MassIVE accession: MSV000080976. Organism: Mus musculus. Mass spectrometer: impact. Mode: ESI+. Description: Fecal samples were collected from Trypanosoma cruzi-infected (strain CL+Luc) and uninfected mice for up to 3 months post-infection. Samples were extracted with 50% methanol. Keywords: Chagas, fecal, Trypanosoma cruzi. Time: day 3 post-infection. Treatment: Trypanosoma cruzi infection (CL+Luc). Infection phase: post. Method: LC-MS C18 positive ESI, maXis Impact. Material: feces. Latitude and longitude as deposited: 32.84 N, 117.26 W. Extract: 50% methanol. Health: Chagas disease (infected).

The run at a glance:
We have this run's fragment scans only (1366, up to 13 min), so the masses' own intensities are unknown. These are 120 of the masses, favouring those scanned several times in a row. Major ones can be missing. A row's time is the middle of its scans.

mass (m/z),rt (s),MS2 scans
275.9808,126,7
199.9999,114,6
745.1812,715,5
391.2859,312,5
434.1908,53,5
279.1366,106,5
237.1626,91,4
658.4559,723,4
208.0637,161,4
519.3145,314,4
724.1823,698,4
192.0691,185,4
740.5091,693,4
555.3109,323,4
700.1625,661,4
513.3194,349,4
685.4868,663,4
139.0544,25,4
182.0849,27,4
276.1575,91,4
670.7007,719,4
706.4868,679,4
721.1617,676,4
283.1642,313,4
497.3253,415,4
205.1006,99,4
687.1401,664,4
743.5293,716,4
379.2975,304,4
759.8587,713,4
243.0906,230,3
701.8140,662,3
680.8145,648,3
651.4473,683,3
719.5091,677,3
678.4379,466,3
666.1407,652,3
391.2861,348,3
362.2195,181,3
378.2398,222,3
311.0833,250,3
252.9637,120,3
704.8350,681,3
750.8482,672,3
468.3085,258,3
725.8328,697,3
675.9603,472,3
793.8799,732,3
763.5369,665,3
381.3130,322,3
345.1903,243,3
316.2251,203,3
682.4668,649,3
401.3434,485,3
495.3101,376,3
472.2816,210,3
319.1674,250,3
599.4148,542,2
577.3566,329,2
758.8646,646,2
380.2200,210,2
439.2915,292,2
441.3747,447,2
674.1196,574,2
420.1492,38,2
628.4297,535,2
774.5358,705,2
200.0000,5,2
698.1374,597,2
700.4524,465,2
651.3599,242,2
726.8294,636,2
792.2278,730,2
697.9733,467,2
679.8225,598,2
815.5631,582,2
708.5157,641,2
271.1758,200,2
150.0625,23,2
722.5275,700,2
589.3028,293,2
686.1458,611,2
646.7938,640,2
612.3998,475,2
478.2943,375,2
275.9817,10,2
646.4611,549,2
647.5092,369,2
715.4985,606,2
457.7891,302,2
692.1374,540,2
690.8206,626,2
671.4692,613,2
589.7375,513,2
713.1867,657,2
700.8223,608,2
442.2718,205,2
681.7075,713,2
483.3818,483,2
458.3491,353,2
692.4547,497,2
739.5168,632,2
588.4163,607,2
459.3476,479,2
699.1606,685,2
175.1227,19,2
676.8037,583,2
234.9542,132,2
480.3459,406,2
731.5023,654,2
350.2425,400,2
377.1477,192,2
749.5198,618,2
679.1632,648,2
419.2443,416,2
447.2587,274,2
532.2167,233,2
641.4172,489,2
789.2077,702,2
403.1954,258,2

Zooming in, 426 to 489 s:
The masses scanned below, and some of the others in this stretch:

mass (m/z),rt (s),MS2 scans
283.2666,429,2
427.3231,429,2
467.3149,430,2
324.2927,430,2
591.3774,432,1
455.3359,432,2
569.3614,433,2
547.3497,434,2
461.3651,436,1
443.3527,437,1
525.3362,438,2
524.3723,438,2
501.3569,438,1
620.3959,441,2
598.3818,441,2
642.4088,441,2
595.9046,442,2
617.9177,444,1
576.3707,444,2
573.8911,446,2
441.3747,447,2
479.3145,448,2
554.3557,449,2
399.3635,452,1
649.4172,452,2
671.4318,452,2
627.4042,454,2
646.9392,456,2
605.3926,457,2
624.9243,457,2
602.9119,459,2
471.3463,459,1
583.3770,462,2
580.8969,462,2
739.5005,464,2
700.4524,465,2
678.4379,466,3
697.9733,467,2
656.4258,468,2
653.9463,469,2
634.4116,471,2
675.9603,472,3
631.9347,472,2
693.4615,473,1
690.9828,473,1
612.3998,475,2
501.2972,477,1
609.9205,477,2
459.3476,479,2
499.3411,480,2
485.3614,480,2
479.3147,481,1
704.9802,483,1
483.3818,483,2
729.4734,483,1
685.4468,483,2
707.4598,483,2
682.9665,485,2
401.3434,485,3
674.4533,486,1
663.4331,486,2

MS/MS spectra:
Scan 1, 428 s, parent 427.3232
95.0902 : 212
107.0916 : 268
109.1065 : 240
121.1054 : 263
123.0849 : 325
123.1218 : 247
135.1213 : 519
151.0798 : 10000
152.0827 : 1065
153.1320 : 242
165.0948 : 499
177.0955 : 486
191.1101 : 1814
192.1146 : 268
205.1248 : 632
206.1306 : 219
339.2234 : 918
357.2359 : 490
Tentative composition C28H43O3+. Some main peaks are unassigned, so the spectrum may be mixed.

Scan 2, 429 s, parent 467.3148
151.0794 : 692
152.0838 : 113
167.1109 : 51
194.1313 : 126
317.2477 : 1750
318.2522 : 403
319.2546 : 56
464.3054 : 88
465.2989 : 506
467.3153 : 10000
Tentative composition C28H44NaO4+. A better scan would help confirm this.

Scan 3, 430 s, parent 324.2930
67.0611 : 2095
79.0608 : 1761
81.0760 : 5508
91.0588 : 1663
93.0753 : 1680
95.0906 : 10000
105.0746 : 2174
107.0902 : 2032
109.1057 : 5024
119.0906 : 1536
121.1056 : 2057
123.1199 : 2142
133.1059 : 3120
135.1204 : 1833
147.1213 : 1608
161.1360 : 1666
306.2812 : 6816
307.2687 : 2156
Tentative composition C20H38NO2+. A better scan would help confirm this. Some main peaks are unassigned, so the spectrum may be mixed.

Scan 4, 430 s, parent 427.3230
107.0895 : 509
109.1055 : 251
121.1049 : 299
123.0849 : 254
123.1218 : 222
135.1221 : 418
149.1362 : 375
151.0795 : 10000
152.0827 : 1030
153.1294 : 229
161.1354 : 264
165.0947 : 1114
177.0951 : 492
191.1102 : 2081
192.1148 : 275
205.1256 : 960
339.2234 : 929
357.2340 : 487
Tentative composition C28H43O3+. Some main peaks are unassigned, so the spectrum may be mixed.

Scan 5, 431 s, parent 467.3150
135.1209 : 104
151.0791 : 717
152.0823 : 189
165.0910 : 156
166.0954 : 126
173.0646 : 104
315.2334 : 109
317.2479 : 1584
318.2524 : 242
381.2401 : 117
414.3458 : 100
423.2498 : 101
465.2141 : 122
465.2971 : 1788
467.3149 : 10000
Tentative composition C28H44NaO4+. A better scan would help confirm this.

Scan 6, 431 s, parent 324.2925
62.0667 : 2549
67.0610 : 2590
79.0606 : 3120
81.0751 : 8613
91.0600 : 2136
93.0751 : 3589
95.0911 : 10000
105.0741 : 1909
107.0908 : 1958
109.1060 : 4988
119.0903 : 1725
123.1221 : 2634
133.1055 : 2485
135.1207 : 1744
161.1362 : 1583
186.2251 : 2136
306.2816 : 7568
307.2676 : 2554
Composition C20H38NO2+; not identified further. A better scan would help confirm this. Some main peaks are unassigned, so the spectrum may be mixed.

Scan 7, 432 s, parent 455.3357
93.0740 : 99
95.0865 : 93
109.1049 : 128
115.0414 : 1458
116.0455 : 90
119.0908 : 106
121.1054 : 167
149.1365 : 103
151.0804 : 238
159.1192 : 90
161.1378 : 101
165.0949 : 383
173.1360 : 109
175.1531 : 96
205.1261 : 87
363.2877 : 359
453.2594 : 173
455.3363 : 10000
Likely formula C24H48O6 ([M+Na]+, ion C24H48NaO6+). A better scan would help confirm this.

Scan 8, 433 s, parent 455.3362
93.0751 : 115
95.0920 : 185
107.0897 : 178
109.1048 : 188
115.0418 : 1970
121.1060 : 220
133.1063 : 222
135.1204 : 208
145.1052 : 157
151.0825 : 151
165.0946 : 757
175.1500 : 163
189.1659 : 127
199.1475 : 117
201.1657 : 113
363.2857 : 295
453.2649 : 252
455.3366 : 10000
Tentative composition C24H48NaO6+.

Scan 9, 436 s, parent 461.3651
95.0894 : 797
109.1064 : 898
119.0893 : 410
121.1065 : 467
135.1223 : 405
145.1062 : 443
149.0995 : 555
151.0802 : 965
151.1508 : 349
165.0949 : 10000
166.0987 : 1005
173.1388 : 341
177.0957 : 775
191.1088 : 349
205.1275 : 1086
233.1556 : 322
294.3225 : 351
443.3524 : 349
Tentative composition C29H49O4+. A better scan would help confirm this. Some main peaks are unassigned, so the spectrum may be mixed.

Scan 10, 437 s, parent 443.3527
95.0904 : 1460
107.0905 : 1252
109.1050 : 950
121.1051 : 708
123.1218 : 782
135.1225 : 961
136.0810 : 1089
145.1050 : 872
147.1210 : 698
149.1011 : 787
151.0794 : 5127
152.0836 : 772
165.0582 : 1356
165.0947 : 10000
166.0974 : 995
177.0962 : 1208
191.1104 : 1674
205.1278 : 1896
Composition C29H47O3+; not identified further. A better scan would help confirm this. Some main peaks are unassigned, so the spectrum may be mixed.

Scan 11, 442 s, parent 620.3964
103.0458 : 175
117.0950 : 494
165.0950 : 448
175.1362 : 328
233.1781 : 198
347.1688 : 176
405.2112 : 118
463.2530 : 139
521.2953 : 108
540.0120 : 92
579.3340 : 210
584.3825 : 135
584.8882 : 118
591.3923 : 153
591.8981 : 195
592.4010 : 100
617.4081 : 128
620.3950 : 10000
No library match. Formula: undetermined. Losses from the precursor: CO to 592.4010, 2 H2O to 584.3825.

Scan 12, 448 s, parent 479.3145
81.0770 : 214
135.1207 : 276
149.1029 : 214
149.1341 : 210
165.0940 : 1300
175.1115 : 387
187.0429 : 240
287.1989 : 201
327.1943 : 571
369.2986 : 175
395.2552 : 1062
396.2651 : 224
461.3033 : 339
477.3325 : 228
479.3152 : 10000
Likely formula C29H44O4 ([M+Na]+, ion C29H44NaO4+).
Possible structures for C29H44O4 [M+Na]+ (probability):
  CC(C)=CC(O)C(O)C(C)=CCCC(C)=CCCC1(C)CCc2c(C)c(O)c(C)c(C)c2O1 (in silico) (0.08)
  CC(=CCCC(C)=CCCC1(C)CCc2c(C)c(O)c(C)c(C)c2O1)CCC=C(CO)CO (0.04)
  something else (0.88)

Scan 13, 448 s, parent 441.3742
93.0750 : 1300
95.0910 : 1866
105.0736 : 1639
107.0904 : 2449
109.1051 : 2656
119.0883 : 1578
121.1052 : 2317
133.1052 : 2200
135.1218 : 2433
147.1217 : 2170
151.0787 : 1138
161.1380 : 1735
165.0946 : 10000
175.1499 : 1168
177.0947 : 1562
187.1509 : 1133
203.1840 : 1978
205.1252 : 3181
Tentative composition C30H49O2+. Some main peaks are unassigned, so the spectrum may be mixed.

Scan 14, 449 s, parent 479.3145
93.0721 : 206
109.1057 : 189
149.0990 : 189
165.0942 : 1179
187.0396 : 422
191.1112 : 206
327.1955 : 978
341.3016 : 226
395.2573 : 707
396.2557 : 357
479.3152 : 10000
Likely formula C29H44O4 ([M+Na]+, ion C29H44NaO4+).
Possible structures for C29H44O4 [M+Na]+ (probability):
  CC(C)=CC(O)C(O)C(C)=CCCC(C)=CCCC1(C)CCc2c(C)c(O)c(C)c(C)c2O1 (in silico) (0.08)
  CC(=CCCC(C)=CCCC1(C)CCc2c(C)c(O)c(C)c(C)c2O1)CCC=C(CO)CO (0.04)
  something else (0.88)

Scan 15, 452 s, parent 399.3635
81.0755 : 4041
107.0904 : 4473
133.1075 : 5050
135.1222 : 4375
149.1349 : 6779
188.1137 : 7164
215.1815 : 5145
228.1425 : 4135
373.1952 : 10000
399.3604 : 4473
Tentative composition C28H47O+. A better scan would help confirm this.

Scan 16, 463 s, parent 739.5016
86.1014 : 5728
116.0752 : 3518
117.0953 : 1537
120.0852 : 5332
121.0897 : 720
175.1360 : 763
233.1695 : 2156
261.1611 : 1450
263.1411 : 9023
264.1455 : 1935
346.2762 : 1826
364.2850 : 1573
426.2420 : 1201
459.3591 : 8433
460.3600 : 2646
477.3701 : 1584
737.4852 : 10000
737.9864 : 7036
Tentative composition C42H67N4O7+. A better scan would help confirm this.

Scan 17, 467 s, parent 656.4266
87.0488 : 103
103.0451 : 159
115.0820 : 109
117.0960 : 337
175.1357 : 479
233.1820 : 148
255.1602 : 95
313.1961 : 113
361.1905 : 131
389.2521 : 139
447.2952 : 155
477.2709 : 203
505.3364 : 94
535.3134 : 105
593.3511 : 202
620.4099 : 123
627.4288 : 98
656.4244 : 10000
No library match. Formula: undetermined. Losses from the precursor: 2 H2O to 620.4099.

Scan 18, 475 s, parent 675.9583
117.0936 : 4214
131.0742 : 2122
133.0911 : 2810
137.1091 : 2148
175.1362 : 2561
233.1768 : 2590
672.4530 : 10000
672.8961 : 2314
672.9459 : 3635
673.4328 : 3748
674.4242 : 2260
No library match. Formula: undetermined.

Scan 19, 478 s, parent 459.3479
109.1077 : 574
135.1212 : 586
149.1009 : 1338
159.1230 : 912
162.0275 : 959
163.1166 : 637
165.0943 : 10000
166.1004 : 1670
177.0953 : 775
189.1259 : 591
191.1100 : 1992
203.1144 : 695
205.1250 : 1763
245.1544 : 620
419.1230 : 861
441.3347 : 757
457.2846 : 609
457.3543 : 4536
Likely formula C29H46O4 ([M+H]+, ion C29H47O4+). Class: Prenol lipids. A better scan would help confirm this.

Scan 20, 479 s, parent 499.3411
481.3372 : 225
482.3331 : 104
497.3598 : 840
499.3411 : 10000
Tentative composition C29H48NaO5+. A better scan would help confirm this.

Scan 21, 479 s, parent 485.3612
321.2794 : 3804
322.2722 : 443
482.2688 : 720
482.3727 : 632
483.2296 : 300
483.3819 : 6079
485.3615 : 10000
Tentative composition C29H50NaO4+. This ion alone may not settle the call.

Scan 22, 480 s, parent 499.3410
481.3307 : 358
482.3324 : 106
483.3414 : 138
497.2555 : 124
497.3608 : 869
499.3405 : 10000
Tentative composition C29H48NaO5+. A better scan would help confirm this.

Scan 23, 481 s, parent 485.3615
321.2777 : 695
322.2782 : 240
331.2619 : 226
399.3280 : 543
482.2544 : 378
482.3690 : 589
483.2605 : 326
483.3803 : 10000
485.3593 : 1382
Tentative composition C29H50NaO4+. This ion alone may not settle the call. Some main peaks are unassigned, so the spectrum may be mixed.

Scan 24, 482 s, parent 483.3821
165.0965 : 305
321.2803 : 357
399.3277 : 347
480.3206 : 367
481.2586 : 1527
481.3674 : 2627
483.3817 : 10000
Tentative composition C30H52NaO3+. A better scan would help confirm this.

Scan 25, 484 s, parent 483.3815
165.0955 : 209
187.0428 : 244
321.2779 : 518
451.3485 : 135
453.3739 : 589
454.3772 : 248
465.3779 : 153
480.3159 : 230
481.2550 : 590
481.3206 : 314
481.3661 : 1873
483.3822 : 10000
Tentative composition C30H52NaO3+. A better scan would help confirm this.

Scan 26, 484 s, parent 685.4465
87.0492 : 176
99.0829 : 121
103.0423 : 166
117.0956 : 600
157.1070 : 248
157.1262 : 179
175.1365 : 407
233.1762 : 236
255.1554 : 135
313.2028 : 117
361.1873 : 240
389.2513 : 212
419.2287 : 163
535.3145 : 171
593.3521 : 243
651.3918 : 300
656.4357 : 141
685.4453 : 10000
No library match. Formula: undetermined.

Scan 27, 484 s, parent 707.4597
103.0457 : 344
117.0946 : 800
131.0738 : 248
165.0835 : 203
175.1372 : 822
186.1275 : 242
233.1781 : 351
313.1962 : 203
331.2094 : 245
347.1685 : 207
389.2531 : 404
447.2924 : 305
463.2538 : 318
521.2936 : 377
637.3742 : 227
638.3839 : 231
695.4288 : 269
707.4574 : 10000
Tentative composition C34H68NaO13+. A better scan would help confirm this.

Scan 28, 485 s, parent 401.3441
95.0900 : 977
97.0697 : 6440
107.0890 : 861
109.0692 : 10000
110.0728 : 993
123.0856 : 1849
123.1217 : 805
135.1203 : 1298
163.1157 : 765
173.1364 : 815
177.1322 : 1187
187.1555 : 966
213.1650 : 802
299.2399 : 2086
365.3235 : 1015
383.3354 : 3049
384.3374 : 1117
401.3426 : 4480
Likely formula C27H44O2 ([M+H]+, ion C27H45O2+). Some main peaks are unassigned, so the spectrum may be mixed.

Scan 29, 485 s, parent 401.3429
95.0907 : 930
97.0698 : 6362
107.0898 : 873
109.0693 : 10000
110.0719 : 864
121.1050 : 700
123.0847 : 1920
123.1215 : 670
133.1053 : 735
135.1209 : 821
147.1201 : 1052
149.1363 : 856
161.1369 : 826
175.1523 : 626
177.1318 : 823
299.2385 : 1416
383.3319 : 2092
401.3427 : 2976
Likely formula C27H44O2 ([M+H]+, ion C27H45O2+). Some main peaks are unassigned, so the spectrum may be mixed.

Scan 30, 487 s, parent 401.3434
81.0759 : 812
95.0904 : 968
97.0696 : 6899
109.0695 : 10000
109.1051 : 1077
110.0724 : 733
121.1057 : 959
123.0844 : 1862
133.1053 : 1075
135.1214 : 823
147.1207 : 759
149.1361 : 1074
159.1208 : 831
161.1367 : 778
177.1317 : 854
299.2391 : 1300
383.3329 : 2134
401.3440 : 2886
Likely formula C27H44O2 ([M+H]+, ion C27H45O2+). Some main peaks are unassigned, so the spectrum may be mixed.

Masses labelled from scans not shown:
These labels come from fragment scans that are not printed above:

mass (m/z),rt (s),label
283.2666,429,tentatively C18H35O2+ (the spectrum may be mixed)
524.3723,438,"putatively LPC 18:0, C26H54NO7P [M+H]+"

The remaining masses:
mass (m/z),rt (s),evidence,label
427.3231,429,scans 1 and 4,tentatively C28H43O3+ (the spectrum may be mixed)
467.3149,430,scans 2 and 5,tentatively C28H44NaO4+
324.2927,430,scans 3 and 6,tentatively C20H38NO2+ (the spectrum may be mixed)
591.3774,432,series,"probably a PEG-type polymer or detergent, one of a series 44.026 Da apart in neutral mass"
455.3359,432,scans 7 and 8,probably C24H48O6 [M+Na]+
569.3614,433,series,"probably a PEG-type polymer or detergent, one of a series 44.026 Da apart in neutral mass"
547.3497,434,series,"probably a PEG-type polymer or detergent, one of a series 44.026 Da apart in neutral mass"
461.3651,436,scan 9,tentatively C29H49O4+ (the spectrum may be mixed)
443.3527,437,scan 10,probably C29H47O3+ (the spectrum may be mixed)
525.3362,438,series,"probably a PEG-type polymer or detergent, one of a series 44.026 Da apart in neutral mass"
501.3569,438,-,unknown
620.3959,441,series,"probably a PEG-type polymer or detergent, one of a series 44.026 Da apart in neutral mass"
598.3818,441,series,"probably a PEG-type polymer or detergent, one of a series 44.026 Da apart in neutral mass"
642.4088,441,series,"probably a PEG-type polymer or detergent, one of a series 44.026 Da apart in neutral mass"
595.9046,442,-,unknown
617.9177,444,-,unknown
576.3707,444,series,"probably a PEG-type polymer or detergent, one of a series 44.026 Da apart in neutral mass"
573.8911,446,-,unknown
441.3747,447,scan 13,tentatively C30H49O2+ (the spectrum may be mixed)
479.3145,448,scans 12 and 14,probably C29H44O4 [M+Na]+
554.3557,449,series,"probably a PEG-type polymer or detergent, one of a series 44.026 Da apart in neutral mass"
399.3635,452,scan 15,tentatively C28H47O+
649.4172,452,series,"probably a PEG-type polymer or detergent, one of a series 44.026 Da apart in neutral mass"
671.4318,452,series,"probably a PEG-type polymer or detergent, one of a series 44.026 Da apart in neutral mass"
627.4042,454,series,"probably a PEG-type polymer or detergent, one of a series 44.026 Da apart in neutral mass"
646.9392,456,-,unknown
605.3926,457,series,"probably a PEG-type polymer or detergent, one of a series 44.026 Da apart in neutral mass"
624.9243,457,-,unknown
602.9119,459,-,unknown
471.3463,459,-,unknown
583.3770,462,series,"probably a PEG-type polymer or detergent, one of a series 44.026 Da apart in neutral mass"
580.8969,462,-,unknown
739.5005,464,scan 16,tentatively C42H67N4O7+
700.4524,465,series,"probably a PEG-type polymer or detergent, one of a series 44.026 Da apart in neutral mass"
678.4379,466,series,"probably a PEG-type polymer or detergent, one of a series 44.026 Da apart in neutral mass"
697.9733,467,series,"probably a PEG-type polymer or detergent, one of a series 44.026 Da apart in neutral mass"
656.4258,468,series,"probably a PEG-type polymer or detergent, one of a series 44.026 Da apart in neutral mass"
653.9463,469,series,"probably a PEG-type polymer or detergent, one of a series 44.026 Da apart in neutral mass"
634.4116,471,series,"probably a PEG-type polymer or detergent, one of a series 44.026 Da apart in neutral mass"
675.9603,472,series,"probably a PEG-type polymer or detergent, one of a series 44.026 Da apart in neutral mass"
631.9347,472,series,"probably a PEG-type polymer or detergent, one of a series 44.026 Da apart in neutral mass"
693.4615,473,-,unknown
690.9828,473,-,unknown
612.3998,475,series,"probably a PEG-type polymer or detergent, one of a series 44.026 Da apart in neutral mass"
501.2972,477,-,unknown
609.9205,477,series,"probably a PEG-type polymer or detergent, one of a series 44.026 Da apart in neutral mass"
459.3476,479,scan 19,probably C29H46O4 [M+H]+
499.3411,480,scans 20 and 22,tentatively C29H48NaO5+
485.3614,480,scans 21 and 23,tentatively C29H50NaO4+
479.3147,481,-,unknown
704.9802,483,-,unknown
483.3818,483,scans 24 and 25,tentatively C30H52NaO3+
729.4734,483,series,"probably a PEG-type polymer or detergent, one of a series 44.026 Da apart in neutral mass"
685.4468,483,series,"probably a PEG-type polymer or detergent, one of a series 44.026 Da apart in neutral mass"
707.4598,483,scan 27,"tentatively C34H68NaO13+, in a PEG-type series, so probably a contaminant"
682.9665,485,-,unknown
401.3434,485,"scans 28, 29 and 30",probably C27H44O2 [M+H]+ (the spectrum may be mixed)
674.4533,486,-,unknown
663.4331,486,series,"probably a PEG-type polymer or detergent, one of a series 44.026 Da apart in neutral mass"